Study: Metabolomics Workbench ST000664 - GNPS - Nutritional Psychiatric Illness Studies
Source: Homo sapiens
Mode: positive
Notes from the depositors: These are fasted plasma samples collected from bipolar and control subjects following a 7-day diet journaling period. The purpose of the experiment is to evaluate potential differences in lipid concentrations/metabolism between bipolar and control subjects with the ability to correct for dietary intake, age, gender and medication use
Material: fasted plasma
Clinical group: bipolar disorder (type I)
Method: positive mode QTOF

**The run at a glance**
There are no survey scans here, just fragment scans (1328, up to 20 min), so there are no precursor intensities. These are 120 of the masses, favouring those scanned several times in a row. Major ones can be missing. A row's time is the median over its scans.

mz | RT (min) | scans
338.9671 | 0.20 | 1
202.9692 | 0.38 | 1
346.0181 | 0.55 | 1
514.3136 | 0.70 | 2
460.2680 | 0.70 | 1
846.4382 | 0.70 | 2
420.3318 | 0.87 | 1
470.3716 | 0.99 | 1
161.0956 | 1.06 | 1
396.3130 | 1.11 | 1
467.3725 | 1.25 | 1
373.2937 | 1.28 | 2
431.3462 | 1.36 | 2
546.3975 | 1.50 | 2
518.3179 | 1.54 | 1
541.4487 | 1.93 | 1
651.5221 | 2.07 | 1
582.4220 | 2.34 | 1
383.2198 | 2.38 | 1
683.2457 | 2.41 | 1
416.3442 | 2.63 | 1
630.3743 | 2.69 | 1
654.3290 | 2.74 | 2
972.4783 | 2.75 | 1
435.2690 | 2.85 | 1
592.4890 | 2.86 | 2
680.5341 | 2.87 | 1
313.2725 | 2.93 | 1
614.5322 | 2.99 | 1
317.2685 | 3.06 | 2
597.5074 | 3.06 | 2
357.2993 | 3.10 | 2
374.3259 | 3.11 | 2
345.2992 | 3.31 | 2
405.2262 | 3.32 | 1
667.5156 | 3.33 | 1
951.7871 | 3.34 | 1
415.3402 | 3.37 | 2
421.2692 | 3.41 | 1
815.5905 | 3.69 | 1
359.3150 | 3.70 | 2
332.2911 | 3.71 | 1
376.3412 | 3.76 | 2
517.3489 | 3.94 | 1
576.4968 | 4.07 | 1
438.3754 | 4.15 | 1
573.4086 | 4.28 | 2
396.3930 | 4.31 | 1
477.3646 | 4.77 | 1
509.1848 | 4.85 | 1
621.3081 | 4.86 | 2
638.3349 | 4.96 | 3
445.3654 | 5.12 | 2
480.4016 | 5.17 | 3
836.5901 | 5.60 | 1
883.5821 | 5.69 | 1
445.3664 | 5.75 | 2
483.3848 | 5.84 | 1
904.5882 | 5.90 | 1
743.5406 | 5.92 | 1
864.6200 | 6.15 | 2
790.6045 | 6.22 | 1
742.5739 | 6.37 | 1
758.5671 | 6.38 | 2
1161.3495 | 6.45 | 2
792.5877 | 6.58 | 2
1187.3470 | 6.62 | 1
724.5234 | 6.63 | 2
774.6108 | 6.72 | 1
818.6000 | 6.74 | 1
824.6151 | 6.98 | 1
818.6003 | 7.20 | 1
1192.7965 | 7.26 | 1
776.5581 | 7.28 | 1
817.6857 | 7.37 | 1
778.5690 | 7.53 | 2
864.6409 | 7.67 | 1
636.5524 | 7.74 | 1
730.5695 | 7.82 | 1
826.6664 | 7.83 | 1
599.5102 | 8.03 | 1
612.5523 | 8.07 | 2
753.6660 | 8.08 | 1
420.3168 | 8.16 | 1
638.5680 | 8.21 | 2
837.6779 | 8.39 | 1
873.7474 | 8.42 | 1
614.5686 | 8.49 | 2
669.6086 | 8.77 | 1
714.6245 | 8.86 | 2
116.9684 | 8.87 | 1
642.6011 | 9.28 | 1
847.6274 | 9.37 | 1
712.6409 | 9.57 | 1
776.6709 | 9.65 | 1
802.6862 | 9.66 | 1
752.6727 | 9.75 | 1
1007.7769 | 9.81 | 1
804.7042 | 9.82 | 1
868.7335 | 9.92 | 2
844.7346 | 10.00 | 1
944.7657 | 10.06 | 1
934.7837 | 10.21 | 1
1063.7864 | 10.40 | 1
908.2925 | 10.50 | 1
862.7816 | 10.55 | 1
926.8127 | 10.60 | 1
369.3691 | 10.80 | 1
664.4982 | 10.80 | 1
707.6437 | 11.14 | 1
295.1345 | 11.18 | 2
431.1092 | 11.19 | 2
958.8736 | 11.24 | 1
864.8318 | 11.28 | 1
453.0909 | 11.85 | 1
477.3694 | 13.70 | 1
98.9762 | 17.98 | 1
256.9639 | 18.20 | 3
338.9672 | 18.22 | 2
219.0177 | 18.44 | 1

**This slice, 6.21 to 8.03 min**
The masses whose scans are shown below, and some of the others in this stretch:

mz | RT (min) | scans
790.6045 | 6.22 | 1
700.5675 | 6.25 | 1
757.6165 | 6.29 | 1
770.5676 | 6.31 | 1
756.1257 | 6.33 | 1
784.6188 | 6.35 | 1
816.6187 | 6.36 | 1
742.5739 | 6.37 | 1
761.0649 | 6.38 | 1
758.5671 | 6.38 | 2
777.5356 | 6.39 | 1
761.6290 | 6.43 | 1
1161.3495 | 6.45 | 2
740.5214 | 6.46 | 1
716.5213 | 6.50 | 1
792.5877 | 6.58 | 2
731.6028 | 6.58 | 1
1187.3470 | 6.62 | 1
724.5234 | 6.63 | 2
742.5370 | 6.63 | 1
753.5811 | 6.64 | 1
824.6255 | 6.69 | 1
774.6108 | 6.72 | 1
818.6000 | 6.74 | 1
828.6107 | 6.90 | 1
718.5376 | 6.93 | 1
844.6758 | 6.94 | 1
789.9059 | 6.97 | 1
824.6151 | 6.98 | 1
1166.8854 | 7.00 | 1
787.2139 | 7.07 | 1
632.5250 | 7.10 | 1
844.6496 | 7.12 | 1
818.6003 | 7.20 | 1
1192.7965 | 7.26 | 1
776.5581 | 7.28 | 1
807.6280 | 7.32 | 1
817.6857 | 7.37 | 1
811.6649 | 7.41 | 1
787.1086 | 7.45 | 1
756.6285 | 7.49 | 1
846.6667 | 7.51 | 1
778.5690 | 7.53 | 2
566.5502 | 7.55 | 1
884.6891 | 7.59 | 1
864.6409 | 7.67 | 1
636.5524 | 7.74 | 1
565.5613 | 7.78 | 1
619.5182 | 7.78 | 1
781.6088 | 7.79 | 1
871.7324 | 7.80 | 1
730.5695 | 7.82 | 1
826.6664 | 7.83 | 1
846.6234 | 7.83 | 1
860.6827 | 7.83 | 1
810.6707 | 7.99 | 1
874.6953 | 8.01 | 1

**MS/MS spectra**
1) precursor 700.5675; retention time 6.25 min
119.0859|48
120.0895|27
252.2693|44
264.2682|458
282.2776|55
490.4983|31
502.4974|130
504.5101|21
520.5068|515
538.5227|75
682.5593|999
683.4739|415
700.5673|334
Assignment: HexCer 18:1;O2/16:0, C40H77NO8, [M+H]+; hexosylceramide by its class-specific fragments.
Peaks: 119.0859: C9H11+; 252.2693: C17H34N+; 264.2682: C18H34N+; 282.2776: C18H36NO+; 502.4974: C34H64NO+; 520.5068: C34H66NO2+; 538.5227: C34H68NO3+; 682.5593: C40H76NO7+ (loss of H2O); 700.5673: C40H78NO8+ (precursor)

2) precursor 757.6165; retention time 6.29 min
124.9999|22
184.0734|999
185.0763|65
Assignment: Ion C43H86N2O6P+, likely [M+H]+ of C43H85N2O6P; structure open. (p = 0.99). Class: Sphingolipids.
Peaks: 184.0734: C5H15NO4P+

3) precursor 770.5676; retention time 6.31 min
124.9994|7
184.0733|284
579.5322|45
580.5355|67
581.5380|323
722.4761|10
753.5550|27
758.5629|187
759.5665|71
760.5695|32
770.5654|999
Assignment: The ion is best explained as C43H81NO8P+.
Peaks: 184.0733: C5H15NO4P+; 579.5322: C37H71O4+; 770.5654: C43H81NO8P+ (precursor)

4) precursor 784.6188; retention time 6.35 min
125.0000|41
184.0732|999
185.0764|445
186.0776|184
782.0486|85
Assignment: The ion is C45H87NO7P+. (p = 0.97). Class: Glycerophospholipids.
Peaks: 125.0000: C2H6O4P+; 184.0732: C5H15NO4P+

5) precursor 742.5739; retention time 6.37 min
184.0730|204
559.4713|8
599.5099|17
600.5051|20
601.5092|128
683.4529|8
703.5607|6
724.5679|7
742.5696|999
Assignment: Lipid: PC O-34:3 (C42H80NO7P, [M+H]+).
Peaks: 184.0730: C5H15NO4P+; 742.5696: C42H81NO7P+ (precursor)

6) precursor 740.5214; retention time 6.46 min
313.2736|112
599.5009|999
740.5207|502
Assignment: The ion is C41H75NO8P+. (p = 1.00). Class: Glycerophospholipids.
Peaks: 313.2736: C19H37O3+; 599.5009: C39H67O4+; 740.5207: C41H75NO8P+ (precursor)

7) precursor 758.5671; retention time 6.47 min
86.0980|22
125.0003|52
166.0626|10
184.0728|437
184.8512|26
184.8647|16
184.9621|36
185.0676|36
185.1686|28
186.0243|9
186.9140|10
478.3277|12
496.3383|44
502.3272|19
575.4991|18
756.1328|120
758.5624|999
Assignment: Level 3: PC 34:2 | C42H80NO8P | [M+H]+.
Peaks: 125.0003: C2H6O4P+; 184.0728: C5H15NO4P+; 496.3383: C24H51NO7P+; 502.3272: C26H49NO6P+; 758.5624: C42H81NO8P+ (precursor)

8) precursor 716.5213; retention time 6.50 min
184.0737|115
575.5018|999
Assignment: The ion is C39H75NO8P+. (p = 0.95). Class: Glycerophospholipids.
Peaks: 184.0737: C5H15NO4P+; 575.5018: C37H67O4+

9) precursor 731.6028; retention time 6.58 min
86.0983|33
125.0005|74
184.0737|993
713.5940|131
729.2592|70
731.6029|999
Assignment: Lipid: SM 36:1;O2 (C41H83N2O6P, [M+H]+).
Peaks: 125.0005: C2H6O4P+; 184.0737: C5H15NO4P+; 713.5940: C41H82N2O5P+ (loss of H2O); 731.6029: C41H84N2O6P+ (precursor)

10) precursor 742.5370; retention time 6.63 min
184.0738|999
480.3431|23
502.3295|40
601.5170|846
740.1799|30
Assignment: The ion is C41H77NO8P+. (p = 0.98). Class: Glycerophospholipids.
Peaks: 184.0738: C5H15NO4P+; 601.5170: C39H69O4+

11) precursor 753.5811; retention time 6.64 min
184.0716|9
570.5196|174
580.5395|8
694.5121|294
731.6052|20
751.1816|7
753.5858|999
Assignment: Appears at about the same time as scan 9, and together they fit one molecule, C41H83N2O6P, as [M+H]+ there and [M+Na]+ here. Lipid SM 36:1;O2 (C41H83N2O6P, [M+Na]+); chains and positions are not fixed. (p = 0.95).
Peaks: 694.5121: C38H74NNaO6P+ (loss of C3H9N); 753.5858: C41H83N2NaO6P+ (precursor)

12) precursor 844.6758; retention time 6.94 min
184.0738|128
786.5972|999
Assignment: Ion C48H95NO8P+, likely [M+H]+ of C48H94NO8P; structure open. (p = 0.82). Class: Glycerophospholipids.
Peaks: 184.0738: C5H15NO4P+; 786.5972: C44H85NO8P+ (loss of C4H10)

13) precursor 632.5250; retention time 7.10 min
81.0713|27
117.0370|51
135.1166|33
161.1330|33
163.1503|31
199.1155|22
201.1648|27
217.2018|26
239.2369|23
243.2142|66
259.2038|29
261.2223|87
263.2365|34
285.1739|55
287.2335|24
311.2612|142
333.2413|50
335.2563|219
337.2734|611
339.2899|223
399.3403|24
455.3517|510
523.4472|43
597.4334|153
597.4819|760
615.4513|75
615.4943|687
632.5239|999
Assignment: The ion is C39H70NO5+. This scan alone may not settle the call.

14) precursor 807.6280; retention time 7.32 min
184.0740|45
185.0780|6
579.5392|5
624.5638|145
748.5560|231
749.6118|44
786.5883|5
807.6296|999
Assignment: The ion is C45H89N2NaO6P+. (p = 0.99) Class: Sphingolipids.

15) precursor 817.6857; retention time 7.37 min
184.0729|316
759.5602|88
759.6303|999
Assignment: Tentatively the lipid PC O-39:1 (C47H94NO7P, [M+H]+). The selected precursor is its M+1 isotope peak. (p = 0.59)

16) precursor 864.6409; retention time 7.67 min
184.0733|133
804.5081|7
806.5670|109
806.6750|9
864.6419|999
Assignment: Tentative composition C50H91NO8P+. (p = 0.62).
Peaks: 184.0733: C5H15NO4P+; 806.5670: C46H81NO8P+ (loss of C4H10); 864.6419: C50H91NO8P+ (precursor)

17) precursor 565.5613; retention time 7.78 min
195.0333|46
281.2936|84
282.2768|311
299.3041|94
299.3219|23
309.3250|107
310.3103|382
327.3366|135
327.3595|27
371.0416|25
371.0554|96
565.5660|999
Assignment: Likely N-[2-(hexadecanoylamino)ethyl]octadecanamide, CCCCCCCCCCCCCCCCCC(=O)NCCNC(=O)CCCCCCCCCCCCCCC or a close isomer (C36H72N2O2, [M+H]+). (p = 0.72).
Peaks: 281.2936: C18H37N2+; 299.3041: C18H39N2O+; 309.3250: C20H41N2+; 310.3103: C20H40NO+; 327.3366: C20H43N2O+; 565.5660: C36H73N2O2+ (precursor)

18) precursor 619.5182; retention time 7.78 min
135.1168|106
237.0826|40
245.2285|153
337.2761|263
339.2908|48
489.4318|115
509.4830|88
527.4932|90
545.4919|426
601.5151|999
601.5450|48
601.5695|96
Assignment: Neutral losses: H2O to 601.5151. Low-mass fragments fit 135.1168 C10H15+. Formula candidates: C39H72O3P+ 0.11. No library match.

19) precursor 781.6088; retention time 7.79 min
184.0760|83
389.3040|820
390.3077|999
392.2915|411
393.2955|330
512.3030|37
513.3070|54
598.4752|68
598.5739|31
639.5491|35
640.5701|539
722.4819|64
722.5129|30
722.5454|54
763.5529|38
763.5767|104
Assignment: Tentative composition C43H87N2NaO6P+. Another ion of the same compound would help confirm this. (p = 0.53).
Peaks: 184.0760: C12H10NO+; 513.3070: C24H47N2NaO6P+; 640.5701: C42H74NO3+; 722.5454: C40H78NNaO6P+ (loss of C3H9N)

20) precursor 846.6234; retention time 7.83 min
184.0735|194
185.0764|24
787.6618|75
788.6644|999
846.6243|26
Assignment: Tentative composition C48H88NNaO7P+. The selected precursor is its M+2 isotope peak.

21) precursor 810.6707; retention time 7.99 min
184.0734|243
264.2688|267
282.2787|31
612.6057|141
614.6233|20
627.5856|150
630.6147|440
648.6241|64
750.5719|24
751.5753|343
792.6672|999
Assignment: Tentatively the lipid HexCer 42:2;O2 (C48H91NO8, [M+H]+). (p = 0.55).
Peaks: 264.2688: C18H34N+; 630.6147: C42H80NO2+; 792.6672: C48H90NO7+ (loss of H2O)

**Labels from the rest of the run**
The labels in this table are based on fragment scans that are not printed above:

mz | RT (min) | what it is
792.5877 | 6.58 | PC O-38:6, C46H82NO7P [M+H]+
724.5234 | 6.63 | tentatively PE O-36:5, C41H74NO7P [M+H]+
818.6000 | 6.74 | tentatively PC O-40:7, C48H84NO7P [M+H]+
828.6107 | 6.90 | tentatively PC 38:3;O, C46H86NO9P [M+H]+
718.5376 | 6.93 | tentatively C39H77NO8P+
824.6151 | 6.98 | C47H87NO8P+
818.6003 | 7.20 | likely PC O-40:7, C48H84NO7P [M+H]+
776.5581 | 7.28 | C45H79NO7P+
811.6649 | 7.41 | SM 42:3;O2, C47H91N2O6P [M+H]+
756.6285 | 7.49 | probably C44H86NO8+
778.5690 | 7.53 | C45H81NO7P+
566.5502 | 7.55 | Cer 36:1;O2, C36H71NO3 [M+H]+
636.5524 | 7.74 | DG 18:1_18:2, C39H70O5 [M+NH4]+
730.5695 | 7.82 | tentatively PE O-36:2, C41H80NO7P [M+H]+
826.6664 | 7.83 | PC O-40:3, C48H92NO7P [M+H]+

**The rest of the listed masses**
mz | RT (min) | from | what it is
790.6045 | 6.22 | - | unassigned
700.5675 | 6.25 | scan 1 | HexCer 18:1;O2/16:0, C40H77NO8 [M+H]+
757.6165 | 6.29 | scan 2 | probably C43H85N2O6P [M+H]+
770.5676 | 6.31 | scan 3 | C43H81NO8P+
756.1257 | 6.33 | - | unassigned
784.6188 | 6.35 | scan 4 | C45H87NO7P+
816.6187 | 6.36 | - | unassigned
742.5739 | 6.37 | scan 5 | PC O-34:3, C42H80NO7P [M+H]+
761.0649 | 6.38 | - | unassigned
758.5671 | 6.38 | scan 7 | PC 34:2, C42H80NO8P [M+H]+
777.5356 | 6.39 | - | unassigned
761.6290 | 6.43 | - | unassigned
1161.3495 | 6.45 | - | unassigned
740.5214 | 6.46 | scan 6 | C41H75NO8P+
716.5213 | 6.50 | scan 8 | C39H75NO8P+
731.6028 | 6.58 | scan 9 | SM 36:1;O2, C41H83N2O6P [M+H]+
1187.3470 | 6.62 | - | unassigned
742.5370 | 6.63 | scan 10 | C41H77NO8P+
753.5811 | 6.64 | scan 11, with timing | probably [M+Na]+ of the molecule that gives 731.6028 (SM 36:1;O2)
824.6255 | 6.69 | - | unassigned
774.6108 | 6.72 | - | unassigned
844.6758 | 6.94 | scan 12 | probably C48H94NO8P [M+H]+
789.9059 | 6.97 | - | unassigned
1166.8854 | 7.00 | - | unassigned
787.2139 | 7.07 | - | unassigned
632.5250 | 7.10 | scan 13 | probably C39H70NO5+
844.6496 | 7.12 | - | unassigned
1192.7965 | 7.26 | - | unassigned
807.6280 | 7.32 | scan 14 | C45H89N2NaO6P+
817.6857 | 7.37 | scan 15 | perhaps an isotope peak of C47H95NO7P+
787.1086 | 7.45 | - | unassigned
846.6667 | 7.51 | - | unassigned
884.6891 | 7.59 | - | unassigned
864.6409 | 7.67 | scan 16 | tentatively C50H91NO8P+
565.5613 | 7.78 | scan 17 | likely N-[2-(hexadecanoylamino)ethyl]octadecanamide or an isomer, C36H72N2O2 [M+H]+, usually a lab contaminant
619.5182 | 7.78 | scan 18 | unassigned
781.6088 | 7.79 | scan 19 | tentatively C43H87N2NaO6P+
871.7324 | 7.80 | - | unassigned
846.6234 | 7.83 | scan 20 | perhaps an isotope peak of C48H88NNaO7P+
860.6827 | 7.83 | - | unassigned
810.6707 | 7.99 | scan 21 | tentatively HexCer 42:2;O2, C48H91NO8 [M+H]+
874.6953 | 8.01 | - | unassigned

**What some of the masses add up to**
- At 6.58 min, 2 masses probably come from one molecule, SM 36:1;O2 (C41H83N2O6P): 731.6028 [M+H]+ and 753.5811 [M+Na]+.